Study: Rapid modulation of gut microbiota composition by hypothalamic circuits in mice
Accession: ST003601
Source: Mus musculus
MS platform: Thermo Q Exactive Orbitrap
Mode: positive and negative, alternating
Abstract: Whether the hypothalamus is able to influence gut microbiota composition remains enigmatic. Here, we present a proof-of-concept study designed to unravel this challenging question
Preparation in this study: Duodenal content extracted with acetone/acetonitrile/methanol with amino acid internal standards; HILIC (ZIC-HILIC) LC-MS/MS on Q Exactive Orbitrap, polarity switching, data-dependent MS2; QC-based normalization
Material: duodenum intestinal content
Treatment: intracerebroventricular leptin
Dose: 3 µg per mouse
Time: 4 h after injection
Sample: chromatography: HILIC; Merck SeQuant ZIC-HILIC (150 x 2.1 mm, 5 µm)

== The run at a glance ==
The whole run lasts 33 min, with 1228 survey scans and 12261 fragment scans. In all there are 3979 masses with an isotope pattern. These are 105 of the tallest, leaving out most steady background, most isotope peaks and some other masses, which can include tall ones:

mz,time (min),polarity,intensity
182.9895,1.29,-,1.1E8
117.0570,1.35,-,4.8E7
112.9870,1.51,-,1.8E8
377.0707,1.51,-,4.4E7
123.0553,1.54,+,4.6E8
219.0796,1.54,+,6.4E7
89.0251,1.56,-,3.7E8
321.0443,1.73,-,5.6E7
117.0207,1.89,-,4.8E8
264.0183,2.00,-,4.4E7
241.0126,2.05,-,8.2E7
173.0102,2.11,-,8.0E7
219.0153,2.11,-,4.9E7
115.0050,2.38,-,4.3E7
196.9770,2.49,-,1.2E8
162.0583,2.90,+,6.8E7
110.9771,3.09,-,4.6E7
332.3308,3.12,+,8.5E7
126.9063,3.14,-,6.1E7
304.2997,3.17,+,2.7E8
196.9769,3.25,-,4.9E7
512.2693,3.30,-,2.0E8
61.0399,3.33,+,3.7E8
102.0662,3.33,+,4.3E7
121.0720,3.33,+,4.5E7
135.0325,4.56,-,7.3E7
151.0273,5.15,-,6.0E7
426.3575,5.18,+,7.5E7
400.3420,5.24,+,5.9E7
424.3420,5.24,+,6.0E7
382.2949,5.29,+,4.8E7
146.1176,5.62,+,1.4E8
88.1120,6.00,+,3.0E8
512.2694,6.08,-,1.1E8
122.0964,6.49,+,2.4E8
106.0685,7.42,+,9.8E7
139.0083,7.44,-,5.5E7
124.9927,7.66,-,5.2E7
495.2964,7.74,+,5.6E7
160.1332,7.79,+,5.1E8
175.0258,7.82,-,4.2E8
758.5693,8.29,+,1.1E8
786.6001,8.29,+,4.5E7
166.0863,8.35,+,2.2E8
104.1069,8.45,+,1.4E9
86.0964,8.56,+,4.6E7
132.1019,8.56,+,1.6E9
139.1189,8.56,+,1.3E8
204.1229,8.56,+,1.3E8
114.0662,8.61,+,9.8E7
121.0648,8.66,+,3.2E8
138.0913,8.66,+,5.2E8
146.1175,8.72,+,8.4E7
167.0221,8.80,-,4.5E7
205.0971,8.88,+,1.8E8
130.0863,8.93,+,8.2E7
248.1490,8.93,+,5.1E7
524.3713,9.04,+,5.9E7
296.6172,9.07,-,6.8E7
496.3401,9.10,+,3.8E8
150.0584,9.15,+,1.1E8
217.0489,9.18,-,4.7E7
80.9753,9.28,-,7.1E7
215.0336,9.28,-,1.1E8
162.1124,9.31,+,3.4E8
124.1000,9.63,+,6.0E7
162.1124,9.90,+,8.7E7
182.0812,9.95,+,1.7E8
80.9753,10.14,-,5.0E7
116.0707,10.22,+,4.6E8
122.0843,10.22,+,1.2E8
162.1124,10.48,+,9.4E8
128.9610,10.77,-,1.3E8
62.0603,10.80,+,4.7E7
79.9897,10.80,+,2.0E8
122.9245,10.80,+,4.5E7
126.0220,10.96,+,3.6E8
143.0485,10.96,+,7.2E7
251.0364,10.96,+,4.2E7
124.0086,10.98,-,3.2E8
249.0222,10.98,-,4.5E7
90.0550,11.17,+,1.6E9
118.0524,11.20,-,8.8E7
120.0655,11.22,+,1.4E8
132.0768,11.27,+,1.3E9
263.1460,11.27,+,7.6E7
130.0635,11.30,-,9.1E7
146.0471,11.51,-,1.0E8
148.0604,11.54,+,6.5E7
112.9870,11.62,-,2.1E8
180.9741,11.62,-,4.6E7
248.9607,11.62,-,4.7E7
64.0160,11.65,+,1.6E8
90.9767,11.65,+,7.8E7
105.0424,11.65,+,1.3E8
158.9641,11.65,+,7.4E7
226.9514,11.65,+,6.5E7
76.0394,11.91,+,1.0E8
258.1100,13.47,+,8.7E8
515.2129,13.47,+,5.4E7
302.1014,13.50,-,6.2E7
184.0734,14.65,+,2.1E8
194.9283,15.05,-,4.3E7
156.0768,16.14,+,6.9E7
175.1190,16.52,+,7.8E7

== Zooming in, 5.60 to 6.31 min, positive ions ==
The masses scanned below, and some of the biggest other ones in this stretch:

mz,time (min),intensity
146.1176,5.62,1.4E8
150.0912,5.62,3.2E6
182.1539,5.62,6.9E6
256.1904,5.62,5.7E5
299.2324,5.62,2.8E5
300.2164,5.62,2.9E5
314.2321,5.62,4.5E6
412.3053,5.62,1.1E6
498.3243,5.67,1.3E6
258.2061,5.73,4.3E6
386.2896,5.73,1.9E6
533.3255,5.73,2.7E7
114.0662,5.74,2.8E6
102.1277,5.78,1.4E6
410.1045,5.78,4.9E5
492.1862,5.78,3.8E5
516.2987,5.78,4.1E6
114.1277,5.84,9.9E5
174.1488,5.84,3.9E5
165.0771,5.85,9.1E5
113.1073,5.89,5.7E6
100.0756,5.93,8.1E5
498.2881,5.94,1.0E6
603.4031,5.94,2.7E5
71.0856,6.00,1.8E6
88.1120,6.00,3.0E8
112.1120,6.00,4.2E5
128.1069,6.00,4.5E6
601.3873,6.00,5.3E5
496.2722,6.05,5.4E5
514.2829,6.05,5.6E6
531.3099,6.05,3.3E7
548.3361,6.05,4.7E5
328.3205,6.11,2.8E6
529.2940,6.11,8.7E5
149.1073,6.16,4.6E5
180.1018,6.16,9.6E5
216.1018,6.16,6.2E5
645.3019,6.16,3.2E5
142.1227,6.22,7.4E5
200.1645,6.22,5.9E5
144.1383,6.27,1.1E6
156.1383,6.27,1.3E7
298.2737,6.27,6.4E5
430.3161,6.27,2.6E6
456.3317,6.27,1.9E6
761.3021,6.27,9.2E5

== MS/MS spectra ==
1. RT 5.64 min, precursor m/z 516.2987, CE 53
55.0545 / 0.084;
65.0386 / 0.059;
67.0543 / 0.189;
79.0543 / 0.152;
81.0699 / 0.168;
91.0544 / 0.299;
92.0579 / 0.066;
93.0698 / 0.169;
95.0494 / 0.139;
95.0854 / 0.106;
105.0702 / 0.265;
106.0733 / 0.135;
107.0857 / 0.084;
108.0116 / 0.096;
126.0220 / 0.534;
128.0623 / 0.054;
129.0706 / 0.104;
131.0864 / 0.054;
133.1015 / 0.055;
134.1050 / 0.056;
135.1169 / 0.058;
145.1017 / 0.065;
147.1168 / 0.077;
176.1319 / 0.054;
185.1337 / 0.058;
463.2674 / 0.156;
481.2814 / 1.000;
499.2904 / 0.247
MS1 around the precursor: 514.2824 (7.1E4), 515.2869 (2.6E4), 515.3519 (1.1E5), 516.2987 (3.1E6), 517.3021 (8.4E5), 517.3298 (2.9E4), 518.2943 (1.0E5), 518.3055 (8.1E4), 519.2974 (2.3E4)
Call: The ion is C26H46NO7S+. Likely class: Steroids and steroid derivatives.
Peaks:
  55.0545: C4H7+
  65.0386: C5H5+
  67.0543: C5H7+
  79.0543: C6H7+
  81.0699: C6H9+
  91.0544: C7H7+
  93.0698: C7H9+
  95.0494: C6H7O+
  95.0854: C7H11+
  105.0702: C8H9+
  107.0857: C8H11+
  108.0116: C2H6NO2S+
  126.0220: C2H8NO3S+
  129.0706: C10H9+
  131.0864: C10H11+
  133.1015: C10H13+
  135.1169: C10H15+
  145.1017: C11H13+
  147.1168: C11H15+

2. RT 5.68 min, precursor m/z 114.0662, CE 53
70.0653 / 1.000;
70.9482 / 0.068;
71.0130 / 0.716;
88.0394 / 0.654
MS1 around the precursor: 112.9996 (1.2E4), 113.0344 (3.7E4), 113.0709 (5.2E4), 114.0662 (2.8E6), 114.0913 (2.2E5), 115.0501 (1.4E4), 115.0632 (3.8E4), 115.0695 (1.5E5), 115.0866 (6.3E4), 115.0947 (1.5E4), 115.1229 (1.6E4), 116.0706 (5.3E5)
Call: Likely formula C4H7N3O ([M+H]+, ion C4H8N3O+). Much of the strong signal is not assigned to this ion.

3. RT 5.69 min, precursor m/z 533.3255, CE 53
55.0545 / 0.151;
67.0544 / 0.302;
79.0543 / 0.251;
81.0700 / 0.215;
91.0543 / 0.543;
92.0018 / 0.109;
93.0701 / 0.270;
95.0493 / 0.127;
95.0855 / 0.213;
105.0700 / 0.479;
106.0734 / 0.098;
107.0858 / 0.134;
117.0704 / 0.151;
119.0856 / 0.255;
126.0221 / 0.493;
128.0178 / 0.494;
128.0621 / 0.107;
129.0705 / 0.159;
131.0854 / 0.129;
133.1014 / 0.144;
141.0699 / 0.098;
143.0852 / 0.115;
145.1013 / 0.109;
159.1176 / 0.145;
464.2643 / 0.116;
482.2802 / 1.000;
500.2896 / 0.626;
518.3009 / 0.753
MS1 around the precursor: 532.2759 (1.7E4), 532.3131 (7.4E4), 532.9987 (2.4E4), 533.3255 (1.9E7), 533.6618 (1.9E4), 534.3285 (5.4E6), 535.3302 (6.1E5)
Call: Tentatively Taurocholic acid, CC(CCC(=O)NCCS(=O)(=O)O)C1CCC2C3C(O)CC4CC(O)CCC4(C)C3CC(O)C12C or a related isomer (C26H45NO7S, [M+NH4]+).
Peaks:
  55.0545: C4H7+
  67.0544: C5H7+
  79.0543: C6H7+
  81.0700: C6H9+
  91.0543: C7H7+
  93.0701: C7H9+
  95.0493: C6H7O+
  95.0855: C7H11+
  105.0700: C8H9+
  107.0858: C8H11+
  117.0704: C9H9+
  119.0856: C9H11+
  126.0221: C2H8NO3S+
  128.0621: C10H8+•
  129.0705: C10H9+
  131.0854: C10H11+
  133.1014: C10H13+
  141.0699: C11H9+
  143.0852: C11H11+
  145.1013: C11H13+
  159.1176: C12H15+
  482.2802: C25H42N2O5S+•

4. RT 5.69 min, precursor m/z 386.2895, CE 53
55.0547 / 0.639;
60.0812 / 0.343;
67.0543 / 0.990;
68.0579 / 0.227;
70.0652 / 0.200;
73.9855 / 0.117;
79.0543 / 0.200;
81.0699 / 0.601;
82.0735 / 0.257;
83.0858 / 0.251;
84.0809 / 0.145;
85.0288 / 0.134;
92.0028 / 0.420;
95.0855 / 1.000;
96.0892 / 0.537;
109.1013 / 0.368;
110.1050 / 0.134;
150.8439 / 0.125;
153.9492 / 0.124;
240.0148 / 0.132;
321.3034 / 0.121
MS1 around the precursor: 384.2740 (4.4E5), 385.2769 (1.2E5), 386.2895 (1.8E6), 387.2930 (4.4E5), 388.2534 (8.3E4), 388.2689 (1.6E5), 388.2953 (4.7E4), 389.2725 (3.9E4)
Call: The ion is C21H40NO5+. This scan alone may not settle the call.
Peaks:
  55.0547: C4H7+
  60.0812: C3H10N+
  67.0543: C5H7+
  70.0652: C4H8N+
  79.0543: C6H7+
  81.0699: C6H9+
  83.0858: C6H11+
  84.0809: C5H10N+
  85.0288: C4H5O2+
  95.0855: C7H11+
  109.1013: C8H13+

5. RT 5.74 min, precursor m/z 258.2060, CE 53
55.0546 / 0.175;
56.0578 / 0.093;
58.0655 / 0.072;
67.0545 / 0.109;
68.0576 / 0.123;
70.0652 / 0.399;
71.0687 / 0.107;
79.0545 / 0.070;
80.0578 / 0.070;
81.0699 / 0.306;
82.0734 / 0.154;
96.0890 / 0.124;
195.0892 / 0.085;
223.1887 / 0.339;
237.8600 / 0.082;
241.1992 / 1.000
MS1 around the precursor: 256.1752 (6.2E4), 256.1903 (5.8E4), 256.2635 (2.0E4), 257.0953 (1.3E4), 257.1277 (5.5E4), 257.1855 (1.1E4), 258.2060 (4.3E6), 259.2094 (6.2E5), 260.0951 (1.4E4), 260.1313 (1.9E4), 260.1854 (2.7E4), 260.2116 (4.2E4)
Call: The ion is C14H28NO3+. This scan alone may not settle the call. Much of the strong signal is not assigned to this ion.

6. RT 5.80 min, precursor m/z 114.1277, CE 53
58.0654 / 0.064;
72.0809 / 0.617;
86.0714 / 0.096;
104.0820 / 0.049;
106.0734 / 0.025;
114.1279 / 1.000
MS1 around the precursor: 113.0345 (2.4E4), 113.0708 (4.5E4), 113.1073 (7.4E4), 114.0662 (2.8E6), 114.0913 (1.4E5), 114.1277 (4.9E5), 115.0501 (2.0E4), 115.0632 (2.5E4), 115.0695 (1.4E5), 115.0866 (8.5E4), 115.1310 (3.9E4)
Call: The ion is C7H16N+. Likely class: Organonitrogen compounds.
Peaks:
  58.0654: C3H8N+ loss of C4H8
  72.0809: C4H10N+ loss of C3H6
  114.1279: precursor

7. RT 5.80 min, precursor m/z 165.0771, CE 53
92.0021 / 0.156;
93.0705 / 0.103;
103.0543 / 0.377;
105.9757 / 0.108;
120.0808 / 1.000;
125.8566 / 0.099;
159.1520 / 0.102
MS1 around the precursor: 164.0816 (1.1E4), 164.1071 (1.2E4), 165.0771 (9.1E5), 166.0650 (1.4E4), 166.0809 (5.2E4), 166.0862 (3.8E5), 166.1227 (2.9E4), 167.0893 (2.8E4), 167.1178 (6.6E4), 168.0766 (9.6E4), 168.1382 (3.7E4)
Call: The ion is C7H9N4O+. This scan alone may not settle the call. Much of the strong signal is not assigned to this ion.

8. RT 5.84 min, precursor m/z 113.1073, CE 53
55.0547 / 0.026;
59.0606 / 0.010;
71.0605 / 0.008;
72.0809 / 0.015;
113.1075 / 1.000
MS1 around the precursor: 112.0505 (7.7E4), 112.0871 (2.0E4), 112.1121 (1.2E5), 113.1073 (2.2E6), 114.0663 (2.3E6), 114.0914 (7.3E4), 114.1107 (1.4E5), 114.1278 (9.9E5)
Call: The ion is C6H13N2+.
Peaks:
  55.0547: C4H7+ loss of C2H6N2
  59.0606: C2H7N2+ loss of C4H6
  71.0605: C3H7N2+ loss of C3H6
  72.0809: C4H10N+ loss of C2H3N
  113.1075: precursor

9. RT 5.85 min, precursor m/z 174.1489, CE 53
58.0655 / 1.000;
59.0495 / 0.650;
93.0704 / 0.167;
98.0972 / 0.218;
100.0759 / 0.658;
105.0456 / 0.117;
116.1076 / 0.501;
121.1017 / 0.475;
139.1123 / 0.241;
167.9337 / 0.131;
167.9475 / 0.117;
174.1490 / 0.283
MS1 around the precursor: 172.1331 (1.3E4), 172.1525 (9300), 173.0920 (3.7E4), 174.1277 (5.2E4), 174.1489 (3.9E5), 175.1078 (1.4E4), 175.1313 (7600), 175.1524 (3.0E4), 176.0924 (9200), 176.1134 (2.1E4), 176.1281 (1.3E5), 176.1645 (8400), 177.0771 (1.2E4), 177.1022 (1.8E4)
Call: The ion is C9H20NO2+.
Peaks:
  58.0655: C3H8N+ loss of C6H12O2
  59.0495: C3H7O+ loss of C6H13NO
  93.0704: C7H9+
  98.0972: C6H12N+ loss of C3H8O2
  100.0759: C5H10NO+ loss of C4H10O
  116.1076: C6H14NO+ loss of C3H6O
  121.1017: C9H13+ loss of 2 H2O + NH3
  139.1123: C9H15O+ loss of H2O + NH3
  174.1490: precursor

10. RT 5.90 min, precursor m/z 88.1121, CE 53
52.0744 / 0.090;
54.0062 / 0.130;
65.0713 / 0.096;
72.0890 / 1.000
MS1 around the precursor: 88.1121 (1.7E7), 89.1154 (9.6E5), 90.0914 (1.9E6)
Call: The ion is C5H14N+. This scan alone may not settle the call. Much of the strong signal is not assigned to this ion.

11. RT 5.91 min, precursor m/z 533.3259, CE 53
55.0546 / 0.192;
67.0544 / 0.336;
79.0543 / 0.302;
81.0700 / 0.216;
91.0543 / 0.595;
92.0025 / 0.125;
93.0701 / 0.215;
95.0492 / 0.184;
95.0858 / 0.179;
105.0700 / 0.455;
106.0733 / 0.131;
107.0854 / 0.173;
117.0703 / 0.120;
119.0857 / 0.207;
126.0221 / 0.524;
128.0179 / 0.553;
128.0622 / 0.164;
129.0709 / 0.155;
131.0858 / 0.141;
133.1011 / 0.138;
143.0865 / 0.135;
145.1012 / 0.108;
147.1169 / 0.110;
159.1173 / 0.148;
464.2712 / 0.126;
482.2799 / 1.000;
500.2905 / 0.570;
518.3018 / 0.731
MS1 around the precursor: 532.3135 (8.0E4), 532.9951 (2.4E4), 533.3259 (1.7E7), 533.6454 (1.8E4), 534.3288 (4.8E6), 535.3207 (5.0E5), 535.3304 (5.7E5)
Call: Ion formula probably C26H49N2O7S+.
Peaks:
  55.0546: C4H7+
  67.0544: C5H7+
  79.0543: C6H7+
  81.0700: C6H9+
  91.0543: C7H7+
  93.0701: C7H9+
  95.0492: C6H7O+
  95.0858: C7H11+
  105.0700: C8H9+
  107.0854: C8H11+
  117.0703: C9H9+
  119.0857: C9H11+
  126.0221: C2H8NO3S+
  128.0622: C10H8+•
  129.0709: C10H9+
  131.0858: C10H11+
  133.1011: C10H13+
  143.0865: C11H11+
  145.1012: C11H13+
  147.1169: C11H15+
  159.1173: C12H15+
  464.2712: C25H40N2O4S+•
  518.3018: C25H46N2O7S+•

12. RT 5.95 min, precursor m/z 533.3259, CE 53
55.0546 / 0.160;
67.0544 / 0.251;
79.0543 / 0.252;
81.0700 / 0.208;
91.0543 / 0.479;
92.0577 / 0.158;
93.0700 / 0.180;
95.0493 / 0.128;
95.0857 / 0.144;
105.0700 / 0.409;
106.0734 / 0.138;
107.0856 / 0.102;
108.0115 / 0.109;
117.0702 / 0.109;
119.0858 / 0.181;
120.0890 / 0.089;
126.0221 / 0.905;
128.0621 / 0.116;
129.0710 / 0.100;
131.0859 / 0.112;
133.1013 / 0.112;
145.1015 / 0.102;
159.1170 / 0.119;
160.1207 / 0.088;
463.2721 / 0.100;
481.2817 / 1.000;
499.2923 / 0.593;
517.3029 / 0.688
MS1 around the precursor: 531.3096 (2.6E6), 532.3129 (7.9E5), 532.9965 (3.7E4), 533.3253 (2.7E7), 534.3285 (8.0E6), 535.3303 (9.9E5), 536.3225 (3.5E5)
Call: Ion formula probably C26H49N2O7S+.
Peaks:
  55.0546: C4H7+
  67.0544: C5H7+
  79.0543: C6H7+
  81.0700: C6H9+
  91.0543: C7H7+
  93.0700: C7H9+
  95.0493: C6H7O+
  95.0857: C7H11+
  105.0700: C8H9+
  107.0856: C8H11+
  108.0115: C2H6NO2S+
  117.0702: C9H9+
  119.0858: C9H11+
  126.0221: C2H8NO3S+
  128.0621: C10H8+•
  129.0710: C10H9+
  131.0859: C10H11+
  133.1013: C10H13+
  145.1015: C11H13+
  159.1170: C12H15+
  463.2721: C23H43O7S+ loss of C3H6N2

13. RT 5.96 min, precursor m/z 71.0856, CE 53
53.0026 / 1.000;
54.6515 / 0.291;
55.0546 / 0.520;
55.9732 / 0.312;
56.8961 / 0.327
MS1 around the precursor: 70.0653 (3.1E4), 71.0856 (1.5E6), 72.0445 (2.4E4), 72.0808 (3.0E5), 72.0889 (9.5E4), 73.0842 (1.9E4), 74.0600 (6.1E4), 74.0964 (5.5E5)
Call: Ion formula probably C5H11+. Much of the strong signal is not assigned to this ion.

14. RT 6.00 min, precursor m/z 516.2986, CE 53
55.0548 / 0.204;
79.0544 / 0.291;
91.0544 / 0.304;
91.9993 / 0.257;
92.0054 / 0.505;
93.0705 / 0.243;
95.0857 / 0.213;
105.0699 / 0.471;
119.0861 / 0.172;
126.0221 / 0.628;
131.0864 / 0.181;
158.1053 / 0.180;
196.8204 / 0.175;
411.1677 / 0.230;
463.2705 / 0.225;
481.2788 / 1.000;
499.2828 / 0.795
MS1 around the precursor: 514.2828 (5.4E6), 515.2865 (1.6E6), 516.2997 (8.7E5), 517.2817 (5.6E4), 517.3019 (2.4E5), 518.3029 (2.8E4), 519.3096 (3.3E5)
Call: This mass peaks at the same time as that of scan 3, and together they fit one molecule, C26H45NO7S, as [M+NH4]+ there and [M+H]+ here. The ion is then C26H46NO7S+.

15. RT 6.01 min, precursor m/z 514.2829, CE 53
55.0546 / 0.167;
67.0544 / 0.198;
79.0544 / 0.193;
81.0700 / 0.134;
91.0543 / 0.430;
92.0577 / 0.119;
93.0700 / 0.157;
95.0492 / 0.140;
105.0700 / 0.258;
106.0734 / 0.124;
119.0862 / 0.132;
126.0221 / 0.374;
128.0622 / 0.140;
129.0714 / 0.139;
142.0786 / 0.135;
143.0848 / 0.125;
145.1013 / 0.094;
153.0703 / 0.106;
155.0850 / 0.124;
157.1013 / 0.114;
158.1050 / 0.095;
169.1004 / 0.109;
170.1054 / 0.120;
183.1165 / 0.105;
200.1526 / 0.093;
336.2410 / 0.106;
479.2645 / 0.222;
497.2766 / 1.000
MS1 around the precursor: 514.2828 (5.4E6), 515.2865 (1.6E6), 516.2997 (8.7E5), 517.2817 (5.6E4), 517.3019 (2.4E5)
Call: Ion formula probably C26H44NO7S+. This scan alone may not settle the call.
Peaks:
  55.0546: C4H7+
  67.0544: C5H7+
  79.0544: C6H7+
  81.0700: C6H9+
  91.0543: C7H7+
  93.0700: C7H9+
  95.0492: C6H7O+
  105.0700: C8H9+
  119.0862: C9H11+
  126.0221: C2H8NO3S+
  128.0622: C10H8+•
  142.0786: C11H10+•
  143.0848: C11H11+
  145.1013: C11H13+
  153.0703: C12H9+
  155.0850: C12H11+
  157.1013: C12H13+
  169.1004: C13H13+
  183.1165: C14H15+

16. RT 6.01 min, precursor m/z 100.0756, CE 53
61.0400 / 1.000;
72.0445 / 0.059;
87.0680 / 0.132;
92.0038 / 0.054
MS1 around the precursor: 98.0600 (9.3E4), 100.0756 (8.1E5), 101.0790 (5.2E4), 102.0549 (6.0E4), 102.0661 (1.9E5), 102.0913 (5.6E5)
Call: The ion is C5H10NO+. Much of the strong signal is not assigned to this ion.

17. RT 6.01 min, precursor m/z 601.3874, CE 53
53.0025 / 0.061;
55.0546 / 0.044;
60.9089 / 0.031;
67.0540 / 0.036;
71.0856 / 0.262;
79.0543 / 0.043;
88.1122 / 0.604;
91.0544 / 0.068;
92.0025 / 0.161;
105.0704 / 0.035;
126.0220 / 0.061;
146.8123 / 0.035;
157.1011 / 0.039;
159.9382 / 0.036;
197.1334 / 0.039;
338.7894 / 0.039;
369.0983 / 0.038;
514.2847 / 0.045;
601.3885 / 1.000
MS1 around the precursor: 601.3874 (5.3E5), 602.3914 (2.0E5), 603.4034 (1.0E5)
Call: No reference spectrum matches. No formula scored well. By mass alone: 157.1011 C12H13+, 105.0704 C8H9+, 91.0544 C7H7+, 88.1122 C5H14N+, 79.0543 C6H7+, 71.0856 C5H11+, 67.0540 C5H7+, 55.0546 C4H7+.

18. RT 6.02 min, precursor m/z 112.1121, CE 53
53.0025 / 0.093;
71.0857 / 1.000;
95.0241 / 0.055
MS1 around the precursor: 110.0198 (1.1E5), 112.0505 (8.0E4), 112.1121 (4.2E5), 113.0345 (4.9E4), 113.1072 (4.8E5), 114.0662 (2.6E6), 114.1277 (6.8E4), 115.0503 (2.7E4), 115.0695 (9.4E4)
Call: The ion is C7H14N+.
Peaks:
  71.0857: C5H11+ loss of C2H3N

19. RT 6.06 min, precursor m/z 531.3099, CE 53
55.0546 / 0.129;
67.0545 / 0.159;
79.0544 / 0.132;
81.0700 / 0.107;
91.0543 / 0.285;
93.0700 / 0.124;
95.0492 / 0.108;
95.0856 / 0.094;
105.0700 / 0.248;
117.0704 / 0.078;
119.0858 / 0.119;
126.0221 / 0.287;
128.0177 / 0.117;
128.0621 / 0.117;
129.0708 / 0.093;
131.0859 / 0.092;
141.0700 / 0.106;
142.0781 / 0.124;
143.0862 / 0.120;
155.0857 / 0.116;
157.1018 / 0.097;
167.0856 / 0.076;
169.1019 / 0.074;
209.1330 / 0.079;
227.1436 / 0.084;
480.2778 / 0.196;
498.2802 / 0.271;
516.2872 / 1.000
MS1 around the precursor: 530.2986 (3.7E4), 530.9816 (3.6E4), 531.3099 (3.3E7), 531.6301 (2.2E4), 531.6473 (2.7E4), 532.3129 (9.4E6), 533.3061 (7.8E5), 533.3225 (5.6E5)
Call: Ion formula probably C26H47N2O7S+. This ion alone may not settle the call.
Peaks:
  55.0546: C4H7+
  67.0545: C5H7+
  79.0544: C6H7+
  81.0700: C6H9+
  91.0543: C7H7+
  93.0700: C7H9+
  95.0492: C6H7O+
  95.0856: C7H11+
  105.0700: C8H9+
  117.0704: C9H9+
  119.0858: C9H11+
  126.0221: C2H8NO3S+
  128.0621: C10H8+•
  129.0708: C10H9+
  131.0859: C10H11+
  141.0700: C11H9+
  142.0781: C11H10+•
  143.0862: C11H11+
  155.0857: C12H11+
  157.1018: C12H13+
  169.1019: C13H13+
  227.1436: C16H19O+
  516.2872: C25H44N2O7S+•

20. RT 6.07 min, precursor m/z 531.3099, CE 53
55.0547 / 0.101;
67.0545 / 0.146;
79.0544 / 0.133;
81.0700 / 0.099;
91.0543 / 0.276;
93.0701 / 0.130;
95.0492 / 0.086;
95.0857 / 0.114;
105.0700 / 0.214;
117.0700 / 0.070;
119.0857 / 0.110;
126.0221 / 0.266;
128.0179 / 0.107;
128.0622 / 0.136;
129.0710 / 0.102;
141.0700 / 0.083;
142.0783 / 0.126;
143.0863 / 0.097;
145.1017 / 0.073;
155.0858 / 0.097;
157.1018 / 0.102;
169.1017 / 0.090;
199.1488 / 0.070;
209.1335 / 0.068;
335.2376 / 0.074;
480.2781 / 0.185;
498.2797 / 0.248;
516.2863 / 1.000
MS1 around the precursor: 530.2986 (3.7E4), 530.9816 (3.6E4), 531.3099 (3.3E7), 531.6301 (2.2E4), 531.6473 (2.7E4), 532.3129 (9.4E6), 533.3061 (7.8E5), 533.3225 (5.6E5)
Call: Ion formula probably C26H47N2O7S+. This ion alone may not settle the call.
Peaks:
  55.0547: C4H7+
  67.0545: C5H7+
  79.0544: C6H7+
  81.0700: C6H9+
  91.0543: C7H7+
  93.0701: C7H9+
  95.0492: C6H7O+
  95.0857: C7H11+
  105.0700: C8H9+
  117.0700: C9H9+
  119.0857: C9H11+
  126.0221: C2H8NO3S+
  128.0622: C10H8+•
  129.0710: C10H9+
  141.0700: C11H9+
  142.0783: C11H10+•
  143.0863: C11H11+
  145.1017: C11H13+
  155.0858: C12H11+
  157.1018: C12H13+
  169.1017: C13H13+
  199.1488: C15H19+
  209.1335: C16H17+
  516.2863: C25H44N2O7S+•

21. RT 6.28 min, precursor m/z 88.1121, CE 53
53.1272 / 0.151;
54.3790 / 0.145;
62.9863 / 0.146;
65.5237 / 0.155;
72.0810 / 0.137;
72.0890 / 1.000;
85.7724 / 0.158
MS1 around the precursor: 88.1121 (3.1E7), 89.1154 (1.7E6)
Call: Ion formula probably C5H14N+. Much of the strong signal is not assigned to this ion.

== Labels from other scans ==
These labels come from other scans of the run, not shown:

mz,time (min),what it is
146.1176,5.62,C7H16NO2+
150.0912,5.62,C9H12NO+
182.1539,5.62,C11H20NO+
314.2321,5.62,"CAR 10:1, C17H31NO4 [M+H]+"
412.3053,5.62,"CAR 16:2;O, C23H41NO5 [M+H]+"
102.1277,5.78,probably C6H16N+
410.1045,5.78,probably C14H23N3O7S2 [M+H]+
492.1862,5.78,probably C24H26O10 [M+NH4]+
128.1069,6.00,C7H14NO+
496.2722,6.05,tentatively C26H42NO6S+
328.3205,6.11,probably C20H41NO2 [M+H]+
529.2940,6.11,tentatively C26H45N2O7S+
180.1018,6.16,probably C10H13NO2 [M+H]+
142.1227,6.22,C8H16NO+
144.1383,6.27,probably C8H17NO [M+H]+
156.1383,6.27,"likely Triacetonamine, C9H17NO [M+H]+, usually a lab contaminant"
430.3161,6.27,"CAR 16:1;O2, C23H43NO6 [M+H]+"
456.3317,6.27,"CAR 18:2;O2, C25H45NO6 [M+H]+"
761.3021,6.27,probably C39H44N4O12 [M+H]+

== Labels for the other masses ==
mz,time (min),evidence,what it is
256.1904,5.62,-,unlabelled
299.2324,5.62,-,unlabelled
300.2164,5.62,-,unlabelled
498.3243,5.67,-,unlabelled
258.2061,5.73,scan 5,probably C14H28NO3+ (the spectrum may be mixed)
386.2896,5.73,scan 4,probably C21H40NO5+
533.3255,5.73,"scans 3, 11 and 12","tentatively Taurocholic acid or an isomer, C26H45NO7S [M+NH4]+"
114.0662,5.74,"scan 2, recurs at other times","probably C4H7N3O [M+H]+ (the spectrum may be mixed) (perhaps background, or a peak's tail)"
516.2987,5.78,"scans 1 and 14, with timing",probably [M+H]+ of the molecule that gives 533.3255 (tentatively Taurocholic acid or an isomer)
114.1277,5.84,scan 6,C7H16N+
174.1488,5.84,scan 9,C9H20NO2+
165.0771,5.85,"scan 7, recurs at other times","probably C7H9N4O+ (the spectrum may be mixed) (perhaps background, or a peak's tail)"
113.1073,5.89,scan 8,C6H13N2+
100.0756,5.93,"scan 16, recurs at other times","probably C5H10NO+ (the spectrum may be mixed) (perhaps background, or a peak's tail)"
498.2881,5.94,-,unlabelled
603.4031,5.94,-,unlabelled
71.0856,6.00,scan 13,tentatively C5H11+ (the spectrum may be mixed)
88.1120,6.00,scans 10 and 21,probably C5H14N+ (the spectrum may be mixed)
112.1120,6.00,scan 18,C7H14N+
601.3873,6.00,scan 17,unlabelled
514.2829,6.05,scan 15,tentatively C26H44NO7S+
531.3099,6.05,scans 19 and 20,tentatively C26H47N2O7S+
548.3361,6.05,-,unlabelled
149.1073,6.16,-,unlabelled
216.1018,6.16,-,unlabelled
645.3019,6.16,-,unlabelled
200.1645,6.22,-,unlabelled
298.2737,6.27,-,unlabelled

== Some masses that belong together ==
- At 5.73 min, 2 masses probably come from one molecule, tentatively Taurocholic acid or an isomer (C26H45NO7S): 533.3255 [M+NH4]+ and 516.2987 [M+H]+.